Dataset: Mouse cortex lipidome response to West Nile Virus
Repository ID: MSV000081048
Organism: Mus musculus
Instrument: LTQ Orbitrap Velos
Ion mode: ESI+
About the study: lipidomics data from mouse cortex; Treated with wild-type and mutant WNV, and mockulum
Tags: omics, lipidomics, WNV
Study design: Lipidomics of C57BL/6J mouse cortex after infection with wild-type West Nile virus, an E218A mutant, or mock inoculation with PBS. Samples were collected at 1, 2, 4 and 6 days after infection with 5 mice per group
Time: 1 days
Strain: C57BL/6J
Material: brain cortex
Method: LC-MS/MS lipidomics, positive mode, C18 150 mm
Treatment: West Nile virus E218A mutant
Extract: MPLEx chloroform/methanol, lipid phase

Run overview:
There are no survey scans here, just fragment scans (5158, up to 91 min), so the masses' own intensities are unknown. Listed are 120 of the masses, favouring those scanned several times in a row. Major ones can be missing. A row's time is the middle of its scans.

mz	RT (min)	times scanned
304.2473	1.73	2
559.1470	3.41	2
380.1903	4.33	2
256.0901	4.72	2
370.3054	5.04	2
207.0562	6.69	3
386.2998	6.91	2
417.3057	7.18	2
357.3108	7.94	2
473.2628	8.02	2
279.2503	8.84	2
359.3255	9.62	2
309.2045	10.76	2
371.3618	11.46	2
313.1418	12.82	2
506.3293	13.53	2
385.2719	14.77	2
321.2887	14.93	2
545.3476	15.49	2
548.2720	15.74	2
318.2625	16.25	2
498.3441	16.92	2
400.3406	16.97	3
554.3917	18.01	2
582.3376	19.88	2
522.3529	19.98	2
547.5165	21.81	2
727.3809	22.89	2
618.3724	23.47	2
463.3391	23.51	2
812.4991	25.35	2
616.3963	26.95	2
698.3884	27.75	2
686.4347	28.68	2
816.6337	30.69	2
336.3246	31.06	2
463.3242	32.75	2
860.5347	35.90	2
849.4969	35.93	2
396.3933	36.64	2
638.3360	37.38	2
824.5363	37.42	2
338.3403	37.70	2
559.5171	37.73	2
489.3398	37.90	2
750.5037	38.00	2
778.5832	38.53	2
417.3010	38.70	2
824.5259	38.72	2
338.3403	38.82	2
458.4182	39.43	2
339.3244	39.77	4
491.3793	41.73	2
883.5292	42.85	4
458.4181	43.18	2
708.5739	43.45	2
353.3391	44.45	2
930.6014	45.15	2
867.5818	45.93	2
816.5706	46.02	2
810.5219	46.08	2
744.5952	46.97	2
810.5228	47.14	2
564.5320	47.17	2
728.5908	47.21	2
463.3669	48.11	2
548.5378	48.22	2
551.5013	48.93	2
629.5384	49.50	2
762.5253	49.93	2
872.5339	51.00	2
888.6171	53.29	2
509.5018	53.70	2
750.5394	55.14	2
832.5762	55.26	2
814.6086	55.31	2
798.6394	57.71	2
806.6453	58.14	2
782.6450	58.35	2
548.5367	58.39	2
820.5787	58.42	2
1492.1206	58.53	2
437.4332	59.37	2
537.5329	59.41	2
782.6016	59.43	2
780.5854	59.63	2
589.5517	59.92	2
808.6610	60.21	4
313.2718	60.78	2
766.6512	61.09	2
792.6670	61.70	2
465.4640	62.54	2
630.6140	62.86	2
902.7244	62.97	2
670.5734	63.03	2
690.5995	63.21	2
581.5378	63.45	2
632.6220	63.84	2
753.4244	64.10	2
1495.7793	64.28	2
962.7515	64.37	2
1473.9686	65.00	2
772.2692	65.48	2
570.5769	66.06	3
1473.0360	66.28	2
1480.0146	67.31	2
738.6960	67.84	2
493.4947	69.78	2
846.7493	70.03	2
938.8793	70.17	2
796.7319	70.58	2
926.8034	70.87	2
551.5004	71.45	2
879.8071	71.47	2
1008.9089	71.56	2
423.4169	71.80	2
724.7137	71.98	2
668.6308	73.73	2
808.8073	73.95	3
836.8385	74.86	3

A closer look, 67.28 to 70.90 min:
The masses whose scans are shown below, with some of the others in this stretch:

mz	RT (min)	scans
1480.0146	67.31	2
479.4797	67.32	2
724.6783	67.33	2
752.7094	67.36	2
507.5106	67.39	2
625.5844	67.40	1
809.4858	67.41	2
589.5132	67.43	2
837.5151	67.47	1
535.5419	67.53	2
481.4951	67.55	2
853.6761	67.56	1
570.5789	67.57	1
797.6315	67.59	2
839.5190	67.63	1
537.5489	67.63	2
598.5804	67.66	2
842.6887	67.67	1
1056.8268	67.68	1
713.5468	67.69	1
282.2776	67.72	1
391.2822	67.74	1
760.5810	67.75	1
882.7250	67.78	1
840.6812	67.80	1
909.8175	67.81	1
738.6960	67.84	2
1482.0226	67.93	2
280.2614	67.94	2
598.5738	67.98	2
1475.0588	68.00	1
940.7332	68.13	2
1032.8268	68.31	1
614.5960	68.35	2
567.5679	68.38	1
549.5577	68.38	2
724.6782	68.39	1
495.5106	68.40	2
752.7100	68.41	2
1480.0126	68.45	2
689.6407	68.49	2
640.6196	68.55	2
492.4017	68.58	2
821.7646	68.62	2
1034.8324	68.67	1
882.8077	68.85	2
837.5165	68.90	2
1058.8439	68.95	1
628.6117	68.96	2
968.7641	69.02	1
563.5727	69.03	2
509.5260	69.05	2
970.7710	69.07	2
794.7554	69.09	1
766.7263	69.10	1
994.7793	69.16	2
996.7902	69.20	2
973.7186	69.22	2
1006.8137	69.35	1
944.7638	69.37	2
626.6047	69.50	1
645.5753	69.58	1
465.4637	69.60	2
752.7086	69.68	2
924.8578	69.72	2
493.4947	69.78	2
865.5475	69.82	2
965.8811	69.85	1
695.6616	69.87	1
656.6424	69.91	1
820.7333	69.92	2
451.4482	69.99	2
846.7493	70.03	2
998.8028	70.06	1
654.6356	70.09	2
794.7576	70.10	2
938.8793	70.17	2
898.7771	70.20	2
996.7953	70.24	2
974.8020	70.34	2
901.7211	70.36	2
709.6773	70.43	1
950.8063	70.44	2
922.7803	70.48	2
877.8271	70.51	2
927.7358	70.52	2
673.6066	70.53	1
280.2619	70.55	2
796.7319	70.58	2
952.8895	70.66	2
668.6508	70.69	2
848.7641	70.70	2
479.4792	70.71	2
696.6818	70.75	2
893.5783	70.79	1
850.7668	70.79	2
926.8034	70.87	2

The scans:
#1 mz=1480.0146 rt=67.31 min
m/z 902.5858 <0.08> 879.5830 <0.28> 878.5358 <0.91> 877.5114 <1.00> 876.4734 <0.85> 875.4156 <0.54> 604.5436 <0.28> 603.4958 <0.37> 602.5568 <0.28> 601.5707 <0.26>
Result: Best ion formula, uncertain: C81H150NaO17P2+. This scan alone may not settle the call. Some main peaks are unassigned, so the spectrum may be mixed.

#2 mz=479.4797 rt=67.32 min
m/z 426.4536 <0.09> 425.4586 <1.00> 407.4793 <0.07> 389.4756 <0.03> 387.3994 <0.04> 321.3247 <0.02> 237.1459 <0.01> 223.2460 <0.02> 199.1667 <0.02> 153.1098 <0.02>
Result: Best ion formula, uncertain: C32H63O2+. This scan alone may not settle the call. Some main peaks are unassigned, so the spectrum may be mixed.

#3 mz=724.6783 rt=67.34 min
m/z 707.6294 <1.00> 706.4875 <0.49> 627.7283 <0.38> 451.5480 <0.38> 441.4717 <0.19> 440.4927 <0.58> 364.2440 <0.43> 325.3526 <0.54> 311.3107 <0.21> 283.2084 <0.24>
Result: Best ion formula, uncertain: C45H90NO5+. This scan alone may not settle the call. Some main peaks are unassigned, so the spectrum may be mixed.

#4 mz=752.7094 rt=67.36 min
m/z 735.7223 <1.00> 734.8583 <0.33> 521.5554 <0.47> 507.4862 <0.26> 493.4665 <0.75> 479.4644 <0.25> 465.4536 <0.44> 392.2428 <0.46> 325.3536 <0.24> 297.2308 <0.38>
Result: Best ion formula, uncertain: C47H94NO5+.

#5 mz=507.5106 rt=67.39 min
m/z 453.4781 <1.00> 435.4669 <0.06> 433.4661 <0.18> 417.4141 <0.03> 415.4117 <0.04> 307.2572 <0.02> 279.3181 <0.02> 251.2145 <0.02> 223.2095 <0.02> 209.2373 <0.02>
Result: Best ion formula, uncertain: C34H67O2+. This scan alone may not settle the call.

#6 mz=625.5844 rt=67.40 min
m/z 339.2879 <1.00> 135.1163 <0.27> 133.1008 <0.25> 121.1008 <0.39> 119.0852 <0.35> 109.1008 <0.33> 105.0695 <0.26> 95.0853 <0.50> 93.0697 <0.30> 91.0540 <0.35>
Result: Best ion formula, uncertain: C38H77N2O4+. This scan alone may not settle the call.
Annotated peaks:
91.0540 C7H7+
93.0697 C7H9+
95.0853 C7H11+
105.0695 C8H9+
109.1008 C8H13+
119.0852 C9H11+
121.1008 C9H13+
133.1008 C10H13+
135.1163 C10H15+
339.2879 C21H39O3+

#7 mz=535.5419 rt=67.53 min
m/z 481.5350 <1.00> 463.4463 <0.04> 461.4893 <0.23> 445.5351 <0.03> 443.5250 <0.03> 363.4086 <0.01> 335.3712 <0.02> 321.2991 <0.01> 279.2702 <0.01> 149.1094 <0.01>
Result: Best ion formula, uncertain: C36H71O2+. Another ion of the same compound would help confirm this.
Annotated peaks:
481.5350 C33H69O+ loss of C3H2O

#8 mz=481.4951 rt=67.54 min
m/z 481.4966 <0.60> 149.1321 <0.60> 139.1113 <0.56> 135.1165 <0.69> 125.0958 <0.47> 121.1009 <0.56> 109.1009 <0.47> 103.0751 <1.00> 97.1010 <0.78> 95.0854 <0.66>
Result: [M+H]+ of C32H64O2; a weak lead is Methyl hentriacontanoate, CCCCCCCCCCCCCCCCCCCCCCCCCCCCCCC(=O)OC or something close to it. Class: Fatty Acyls.
Annotated peaks:
95.0854 C7H11+
97.1010 C7H13+
103.0751 C5H11O2+
109.1009 C8H13+
121.1009 C9H13+
125.0958 C8H13O+
135.1165 C10H15+
139.1113 C9H15O+
149.1321 C11H17+
481.4966 precursor
Possible structures for C32H64O2 [M+H]+ (probability):
Methyl hentriacontanoate, CCCCCCCCCCCCCCCCCCCCCCCCCCCCCCC(=O)OC 0.21
ethyl triacontanoate, CCCCCCCCCCCCCCCCCCCCCCCCCCCCCC(=O)OCC 0.05
hexyl hexacosanoate, CCCCCCCCCCCCCCCCCCCCCCCCCC(=O)OCCCCCC 0.04
not listed 0.70

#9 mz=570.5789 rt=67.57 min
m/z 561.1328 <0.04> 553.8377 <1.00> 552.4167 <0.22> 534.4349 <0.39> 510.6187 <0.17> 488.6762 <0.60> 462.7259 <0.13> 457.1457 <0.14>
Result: Reads as inorganic or metal-containing ion.

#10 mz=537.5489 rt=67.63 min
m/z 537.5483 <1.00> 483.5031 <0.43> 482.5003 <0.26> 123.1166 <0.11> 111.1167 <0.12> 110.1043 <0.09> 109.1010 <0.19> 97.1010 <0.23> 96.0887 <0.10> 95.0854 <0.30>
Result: Small ions: 123.1166 C9H15+, 111.1167 C8H15+, 109.1010 C8H13+, 97.1010 C7H13+, 95.0854 C7H11+.

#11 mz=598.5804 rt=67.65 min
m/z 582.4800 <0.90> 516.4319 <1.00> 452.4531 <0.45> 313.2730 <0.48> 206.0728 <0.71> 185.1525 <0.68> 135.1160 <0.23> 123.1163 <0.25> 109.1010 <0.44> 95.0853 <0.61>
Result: Small ions: 135.1160 C10H15+, 123.1163 C9H15+, 109.1010 C8H13+, 95.0853 C7H11+.

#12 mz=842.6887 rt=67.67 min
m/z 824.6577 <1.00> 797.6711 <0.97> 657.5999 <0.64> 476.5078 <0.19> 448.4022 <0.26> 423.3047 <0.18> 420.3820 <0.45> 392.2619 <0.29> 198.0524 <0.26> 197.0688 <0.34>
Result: Best ion formula, uncertain: C49H95NO7P+. The selected precursor is its M+2 isotope peak.

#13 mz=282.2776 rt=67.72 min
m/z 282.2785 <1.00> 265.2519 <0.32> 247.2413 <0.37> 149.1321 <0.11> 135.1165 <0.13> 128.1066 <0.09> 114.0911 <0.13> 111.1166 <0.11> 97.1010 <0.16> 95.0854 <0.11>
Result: A weak lead: FA 18:1 amide, C18H35NO, [M+H]+.
Annotated peaks:
95.0854 C7H11+ loss of C11H25NO
97.1010 C7H13+ loss of C11H23NO
111.1166 C8H15+ loss of C10H21NO
114.0911 C6H12NO+ loss of C12H24
128.1066 C7H14NO+ loss of C11H22
135.1165 C10H15+
149.1321 C11H17+
247.2413 C18H31+ loss of H2O + NH3
265.2519 C18H33O+ loss of NH3
282.2785 precursor

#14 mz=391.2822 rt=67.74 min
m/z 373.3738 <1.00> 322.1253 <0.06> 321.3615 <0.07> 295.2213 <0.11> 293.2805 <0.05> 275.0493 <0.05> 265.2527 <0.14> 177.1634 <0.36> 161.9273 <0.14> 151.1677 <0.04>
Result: Best ion formula, uncertain: C24H39O4+.

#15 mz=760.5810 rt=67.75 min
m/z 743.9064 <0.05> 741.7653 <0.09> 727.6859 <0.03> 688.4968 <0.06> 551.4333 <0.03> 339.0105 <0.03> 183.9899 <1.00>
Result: Composition C42H83NO8P+; not identified further. This scan alone may not settle the call.

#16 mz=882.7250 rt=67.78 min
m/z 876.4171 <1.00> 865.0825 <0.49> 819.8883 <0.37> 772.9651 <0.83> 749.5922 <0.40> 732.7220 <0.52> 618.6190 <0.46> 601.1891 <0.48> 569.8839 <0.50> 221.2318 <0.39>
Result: Best ion formula, uncertain: C59H96NO4+. This scan alone may not settle the call.

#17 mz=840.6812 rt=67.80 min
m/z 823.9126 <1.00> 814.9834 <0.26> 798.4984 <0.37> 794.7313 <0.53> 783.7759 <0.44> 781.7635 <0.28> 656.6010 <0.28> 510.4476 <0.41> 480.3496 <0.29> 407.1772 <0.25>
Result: Best ion formula, uncertain: C49H95NO7P+.

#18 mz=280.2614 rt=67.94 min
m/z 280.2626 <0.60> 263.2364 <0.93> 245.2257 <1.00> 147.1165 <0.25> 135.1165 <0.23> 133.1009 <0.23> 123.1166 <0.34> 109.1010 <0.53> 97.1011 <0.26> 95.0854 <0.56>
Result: Likely the lipid FA 18:2 amide (C18H33NO, [M+H]+).
Annotated peaks:
95.0854 C7H11+ loss of C11H23NO
97.1011 C7H13+ loss of C11H21NO
109.1010 C8H13+ loss of C10H21NO
123.1166 C9H15+ loss of C9H19NO
133.1009 C10H13+
135.1165 C10H15+ loss of C8H19NO
147.1165 C11H15+
245.2257 C18H29+ loss of H2O + NH3
263.2364 C18H31O+ loss of NH3
280.2626 precursor

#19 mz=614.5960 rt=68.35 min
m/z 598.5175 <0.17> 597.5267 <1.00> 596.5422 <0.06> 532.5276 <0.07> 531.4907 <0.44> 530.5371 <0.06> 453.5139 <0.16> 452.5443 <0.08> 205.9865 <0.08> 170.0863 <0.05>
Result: Best ion formula, uncertain: C38H78NO4+. The selected precursor is its M+2 isotope peak.

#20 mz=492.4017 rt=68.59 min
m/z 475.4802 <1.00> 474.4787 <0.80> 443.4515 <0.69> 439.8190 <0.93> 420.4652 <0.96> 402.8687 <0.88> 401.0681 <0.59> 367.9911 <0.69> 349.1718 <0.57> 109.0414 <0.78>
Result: Best ion formula, uncertain: C30H54NO4+. This scan alone may not settle the call.

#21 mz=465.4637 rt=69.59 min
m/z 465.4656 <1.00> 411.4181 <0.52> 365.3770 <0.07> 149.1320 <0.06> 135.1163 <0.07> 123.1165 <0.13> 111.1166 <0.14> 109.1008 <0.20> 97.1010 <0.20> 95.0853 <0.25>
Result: Tentative formulas, best first: C31H61O2+, score 0.86. If C31H61O2+: assigned product ions: 411.4181 C27H55O2+, 365.3770 C25H49O+, 149.1320 C11H17+, 135.1163 C10H15+, 123.1165 C9H15+, 111.1166 C8H15+, 109.1008 C8H13+, 97.1010 C7H13+, 95.0853 C7H11+.

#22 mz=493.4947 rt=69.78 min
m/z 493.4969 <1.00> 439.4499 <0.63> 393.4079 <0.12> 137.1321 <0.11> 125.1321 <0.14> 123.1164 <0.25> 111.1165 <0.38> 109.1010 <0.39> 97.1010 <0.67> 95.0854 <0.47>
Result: Tentative formulas, best first: C33H65O2+, score 0.86. If C33H65O2+: peaks explained: 439.4499 C29H59O2+, 393.4079 C27H53O+, 137.1321 C10H17+, 125.1321 C9H17+, 123.1164 C9H15+, 111.1165 C8H15+, 109.1010 C8H13+, 97.1010 C7H13+, 95.0854 C7H11+.

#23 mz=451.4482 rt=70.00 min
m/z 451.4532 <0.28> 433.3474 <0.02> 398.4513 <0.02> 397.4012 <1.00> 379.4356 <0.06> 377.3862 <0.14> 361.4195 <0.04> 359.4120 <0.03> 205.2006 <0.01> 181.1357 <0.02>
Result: Tentative formulas, best first: C30H59O2+, score 0.16.

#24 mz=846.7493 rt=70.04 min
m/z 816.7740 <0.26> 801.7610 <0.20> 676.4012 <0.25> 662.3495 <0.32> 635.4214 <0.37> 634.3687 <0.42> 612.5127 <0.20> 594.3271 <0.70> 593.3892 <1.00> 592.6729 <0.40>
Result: Best ion formula, uncertain: C53H100NO6+.

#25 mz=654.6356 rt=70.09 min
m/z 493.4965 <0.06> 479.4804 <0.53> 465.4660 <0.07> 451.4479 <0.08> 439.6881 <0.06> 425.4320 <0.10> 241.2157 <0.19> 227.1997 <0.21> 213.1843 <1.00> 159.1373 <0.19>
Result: Best ion formula, uncertain: C41H84NO4+.
Annotated peaks:
159.1373 C9H19O2+
213.1843 C13H25O2+
227.1997 C14H27O2+
241.2157 C15H29O2+
451.4479 C30H59O2+
465.4660 C31H61O2+ loss of C10H23NO2
479.4804 C32H63O2+ loss of C9H21NO2
493.4965 C33H65O2+ loss of C8H19NO2

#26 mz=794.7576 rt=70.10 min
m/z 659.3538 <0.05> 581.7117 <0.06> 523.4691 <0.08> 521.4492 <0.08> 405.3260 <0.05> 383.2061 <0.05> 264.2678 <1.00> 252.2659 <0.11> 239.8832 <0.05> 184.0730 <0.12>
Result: Best ion formula, uncertain: C50H100NO5+.
Annotated peaks:
264.2678 C18H34N+
523.4691 C33H63O4+

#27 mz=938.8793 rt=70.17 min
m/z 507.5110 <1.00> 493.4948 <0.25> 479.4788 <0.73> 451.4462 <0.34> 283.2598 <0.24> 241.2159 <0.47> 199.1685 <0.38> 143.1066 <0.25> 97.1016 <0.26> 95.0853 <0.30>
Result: Small ions: 143.1066 C8H15O2+, 97.1016 C7H13+, 95.0853 C7H11+.

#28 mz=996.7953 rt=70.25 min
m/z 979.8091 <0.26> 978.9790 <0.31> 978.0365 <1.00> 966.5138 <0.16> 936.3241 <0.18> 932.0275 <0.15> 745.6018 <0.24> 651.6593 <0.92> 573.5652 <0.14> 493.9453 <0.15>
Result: Best ion formula, uncertain: C65H106NO6+.

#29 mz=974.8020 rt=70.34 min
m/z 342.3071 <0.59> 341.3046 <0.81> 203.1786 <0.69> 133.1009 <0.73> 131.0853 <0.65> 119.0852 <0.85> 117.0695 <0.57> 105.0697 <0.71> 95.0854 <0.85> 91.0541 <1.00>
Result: Composition C63H106NO6+; not identified further. Class: Glycerolipids. The selected precursor is its M+2 isotope peak.

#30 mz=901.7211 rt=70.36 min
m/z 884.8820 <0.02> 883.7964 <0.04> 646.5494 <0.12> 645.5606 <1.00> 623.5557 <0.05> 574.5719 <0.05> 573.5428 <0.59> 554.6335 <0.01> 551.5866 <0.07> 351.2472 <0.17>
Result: Best ion formula, uncertain: C57H98NaO6+.
Annotated peaks:
573.5428 C35H73O5+
623.5557 C37H76NaO5+
645.5606 C45H73O2+

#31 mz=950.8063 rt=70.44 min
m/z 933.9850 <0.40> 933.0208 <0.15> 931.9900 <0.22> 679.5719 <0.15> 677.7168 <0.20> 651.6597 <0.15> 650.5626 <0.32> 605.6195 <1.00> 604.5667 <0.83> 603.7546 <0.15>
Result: Best ion formula, uncertain: C61H106NO6+. The selected precursor is its M+2 isotope peak.

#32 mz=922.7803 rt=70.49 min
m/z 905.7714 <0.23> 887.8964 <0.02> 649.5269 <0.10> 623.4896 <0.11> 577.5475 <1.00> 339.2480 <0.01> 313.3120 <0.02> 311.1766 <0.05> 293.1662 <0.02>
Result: Best ion formula, uncertain: C59H104NO6+.

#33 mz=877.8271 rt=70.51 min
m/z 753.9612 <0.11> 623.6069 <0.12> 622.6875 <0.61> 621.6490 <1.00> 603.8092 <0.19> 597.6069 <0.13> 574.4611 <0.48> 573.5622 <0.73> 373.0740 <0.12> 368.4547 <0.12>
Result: Best ion formula, uncertain: C55H109N2O5+. Another ion of the same compound would help confirm this.

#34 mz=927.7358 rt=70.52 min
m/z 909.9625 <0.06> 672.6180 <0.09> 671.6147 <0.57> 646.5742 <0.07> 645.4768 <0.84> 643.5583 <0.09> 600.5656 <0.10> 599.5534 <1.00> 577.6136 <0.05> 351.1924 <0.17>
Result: Best ion formula, uncertain: C59H100NaO6+.
Annotated peaks:
351.1924 C21H28NaO3+
671.6147 C41H83O6+

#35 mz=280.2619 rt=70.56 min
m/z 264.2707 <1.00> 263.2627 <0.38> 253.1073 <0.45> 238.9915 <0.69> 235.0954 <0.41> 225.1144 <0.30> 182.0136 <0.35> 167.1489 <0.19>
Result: Best ion formula, uncertain: C18H34NO+. Some main peaks are unassigned, so the spectrum may be mixed.

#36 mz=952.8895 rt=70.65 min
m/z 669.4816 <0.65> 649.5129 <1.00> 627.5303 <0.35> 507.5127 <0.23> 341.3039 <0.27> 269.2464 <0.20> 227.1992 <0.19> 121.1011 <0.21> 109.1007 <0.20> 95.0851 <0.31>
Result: Small ions: 121.1011 C9H13+, 109.1007 C8H13+, 95.0851 C7H11+.

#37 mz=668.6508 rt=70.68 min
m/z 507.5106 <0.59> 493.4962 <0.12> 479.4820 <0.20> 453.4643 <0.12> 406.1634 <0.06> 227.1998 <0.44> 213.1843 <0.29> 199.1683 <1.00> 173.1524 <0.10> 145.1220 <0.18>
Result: Best ion formula, uncertain: C42H86NO4+.
Annotated peaks:
145.1220 C8H17O2+
173.1524 C10H21O2+
199.1683 C12H23O2+
213.1843 C13H25O2+
227.1998 C14H27O2+
453.4643 C30H61O2+
479.4820 C32H63O2+ loss of C10H23NO2
493.4962 C33H65O2+ loss of C9H21NO2
507.5106 C34H67O2+ loss of C8H19NO2

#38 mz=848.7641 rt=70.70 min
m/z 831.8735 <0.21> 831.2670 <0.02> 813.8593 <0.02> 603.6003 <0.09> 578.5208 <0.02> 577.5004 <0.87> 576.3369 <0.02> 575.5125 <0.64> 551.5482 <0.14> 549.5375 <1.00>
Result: Composition C53H102NO6+; not identified further. This scan alone may not settle the call.

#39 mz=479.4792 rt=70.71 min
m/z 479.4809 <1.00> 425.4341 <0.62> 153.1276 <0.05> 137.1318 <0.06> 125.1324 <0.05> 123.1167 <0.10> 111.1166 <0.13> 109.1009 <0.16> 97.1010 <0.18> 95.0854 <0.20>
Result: Best ion formula, uncertain: C32H63O2+.
Annotated peaks:
95.0854 C7H11+
97.1010 C7H13+
109.1009 C8H13+
111.1166 C8H15+
123.1167 C9H15+
125.1324 C9H17+
137.1318 C10H17+
153.1276 C10H17O+
425.4341 C28H57O2+ loss of C4H6
479.4809 precursor

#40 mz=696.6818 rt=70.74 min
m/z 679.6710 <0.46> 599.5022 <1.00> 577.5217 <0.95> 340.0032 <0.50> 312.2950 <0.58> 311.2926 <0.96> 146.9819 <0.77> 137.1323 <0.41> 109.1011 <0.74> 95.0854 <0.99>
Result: Best ion formula, uncertain: C44H90NO4+.

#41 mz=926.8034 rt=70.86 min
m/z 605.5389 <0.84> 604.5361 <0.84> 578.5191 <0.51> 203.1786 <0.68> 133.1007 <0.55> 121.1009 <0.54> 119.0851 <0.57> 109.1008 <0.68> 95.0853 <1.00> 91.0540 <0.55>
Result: Composition C59H106NO6+; not identified further. Class: Glycerolipids. The selected precursor is its M+2 isotope peak.

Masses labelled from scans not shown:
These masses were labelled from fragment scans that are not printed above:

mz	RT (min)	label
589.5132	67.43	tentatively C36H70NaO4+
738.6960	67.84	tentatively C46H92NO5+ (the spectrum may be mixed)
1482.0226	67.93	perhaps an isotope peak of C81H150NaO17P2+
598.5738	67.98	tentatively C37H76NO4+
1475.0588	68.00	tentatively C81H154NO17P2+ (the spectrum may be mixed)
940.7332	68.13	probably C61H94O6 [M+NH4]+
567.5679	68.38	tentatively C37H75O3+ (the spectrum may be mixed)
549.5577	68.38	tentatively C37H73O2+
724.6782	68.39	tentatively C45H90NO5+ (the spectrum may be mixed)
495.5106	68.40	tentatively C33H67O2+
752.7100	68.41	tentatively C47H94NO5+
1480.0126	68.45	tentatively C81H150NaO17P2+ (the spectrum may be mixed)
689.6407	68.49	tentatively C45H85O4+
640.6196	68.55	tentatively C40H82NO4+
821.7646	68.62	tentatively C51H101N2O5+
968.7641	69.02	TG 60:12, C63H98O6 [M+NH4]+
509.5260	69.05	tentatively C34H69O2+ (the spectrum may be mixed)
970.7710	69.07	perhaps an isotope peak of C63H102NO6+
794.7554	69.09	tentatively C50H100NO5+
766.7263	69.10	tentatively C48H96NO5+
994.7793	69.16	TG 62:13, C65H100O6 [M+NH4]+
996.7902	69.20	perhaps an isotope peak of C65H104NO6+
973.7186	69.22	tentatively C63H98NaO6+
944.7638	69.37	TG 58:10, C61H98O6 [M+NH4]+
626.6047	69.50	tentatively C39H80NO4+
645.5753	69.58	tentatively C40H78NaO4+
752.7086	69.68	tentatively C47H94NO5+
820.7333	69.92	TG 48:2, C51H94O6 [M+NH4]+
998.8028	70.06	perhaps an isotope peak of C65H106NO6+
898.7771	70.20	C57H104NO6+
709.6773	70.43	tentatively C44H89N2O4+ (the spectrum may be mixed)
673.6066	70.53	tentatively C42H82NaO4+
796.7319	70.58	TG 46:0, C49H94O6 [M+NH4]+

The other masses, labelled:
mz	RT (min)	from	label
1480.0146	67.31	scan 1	tentatively C81H150NaO17P2+ (the spectrum may be mixed)
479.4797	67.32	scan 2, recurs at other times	tentatively C32H63O2+ (the spectrum may be mixed) (perhaps background, or a peak's tail)
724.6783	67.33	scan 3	tentatively C45H90NO5+ (the spectrum may be mixed)
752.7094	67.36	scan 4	tentatively C47H94NO5+
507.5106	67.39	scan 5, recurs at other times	tentatively C34H67O2+ (perhaps background, or a peak's tail)
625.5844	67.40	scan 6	tentatively C38H77N2O4+
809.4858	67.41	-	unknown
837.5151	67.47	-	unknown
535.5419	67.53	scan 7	tentatively C36H71O2+
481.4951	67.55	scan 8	tentatively Methyl hentriacontanoate or an isomer, C32H64O2 [M+H]+
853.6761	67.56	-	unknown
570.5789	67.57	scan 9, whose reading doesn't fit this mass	unknown
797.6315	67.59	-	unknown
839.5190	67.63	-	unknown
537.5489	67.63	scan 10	unknown
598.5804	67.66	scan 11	unknown
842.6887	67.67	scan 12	perhaps an isotope peak of C49H95NO7P+
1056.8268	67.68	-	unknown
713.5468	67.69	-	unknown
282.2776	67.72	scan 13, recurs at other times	tentatively FA 18:1 amide, C18H35NO [M+H]+, usually a lab contaminant (perhaps background, or a peak's tail)
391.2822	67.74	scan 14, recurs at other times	tentatively C24H39O4+ (perhaps background, or a peak's tail)
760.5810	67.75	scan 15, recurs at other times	probably C42H83NO8P+ (perhaps background, or a peak's tail)
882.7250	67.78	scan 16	tentatively C59H96NO4+
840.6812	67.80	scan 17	tentatively C49H95NO7P+
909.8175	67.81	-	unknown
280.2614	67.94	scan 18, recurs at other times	likely FA 18:2 amide, C18H33NO [M+H]+ (perhaps background, or a peak's tail)
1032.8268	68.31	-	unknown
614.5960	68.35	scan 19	perhaps an isotope peak of C38H78NO4+
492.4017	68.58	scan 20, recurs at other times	tentatively C30H54NO4+ (perhaps background, or a peak's tail)
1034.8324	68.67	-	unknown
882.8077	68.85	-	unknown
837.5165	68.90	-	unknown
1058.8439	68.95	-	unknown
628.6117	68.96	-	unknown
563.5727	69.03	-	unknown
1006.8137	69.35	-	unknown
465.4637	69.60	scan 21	unknown
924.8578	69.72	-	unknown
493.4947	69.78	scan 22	unknown
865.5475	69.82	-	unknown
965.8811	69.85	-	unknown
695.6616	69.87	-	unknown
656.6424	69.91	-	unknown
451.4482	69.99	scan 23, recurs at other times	unknown (perhaps background, or a peak's tail)
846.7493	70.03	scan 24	tentatively C53H100NO6+
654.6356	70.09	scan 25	tentatively C41H84NO4+
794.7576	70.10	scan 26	tentatively C50H100NO5+
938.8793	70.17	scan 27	unknown
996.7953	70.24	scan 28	tentatively C65H106NO6+
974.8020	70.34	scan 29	perhaps an isotope peak of C63H106NO6+
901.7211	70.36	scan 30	tentatively C57H98NaO6+
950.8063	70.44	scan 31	perhaps an isotope peak of C61H106NO6+
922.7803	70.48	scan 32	tentatively C59H104NO6+
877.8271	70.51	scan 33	tentatively C55H109N2O5+
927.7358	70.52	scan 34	tentatively C59H100NaO6+
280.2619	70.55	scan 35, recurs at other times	tentatively C18H34NO+ (the spectrum may be mixed) (perhaps background, or a peak's tail)
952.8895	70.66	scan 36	unknown
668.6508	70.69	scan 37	tentatively C42H86NO4+
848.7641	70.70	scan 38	probably C53H102NO6+
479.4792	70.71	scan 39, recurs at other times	tentatively C32H63O2+ (perhaps background, or a peak's tail)
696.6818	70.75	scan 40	tentatively C44H90NO4+
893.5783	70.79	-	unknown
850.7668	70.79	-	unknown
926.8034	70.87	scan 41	perhaps an isotope peak of C59H106NO6+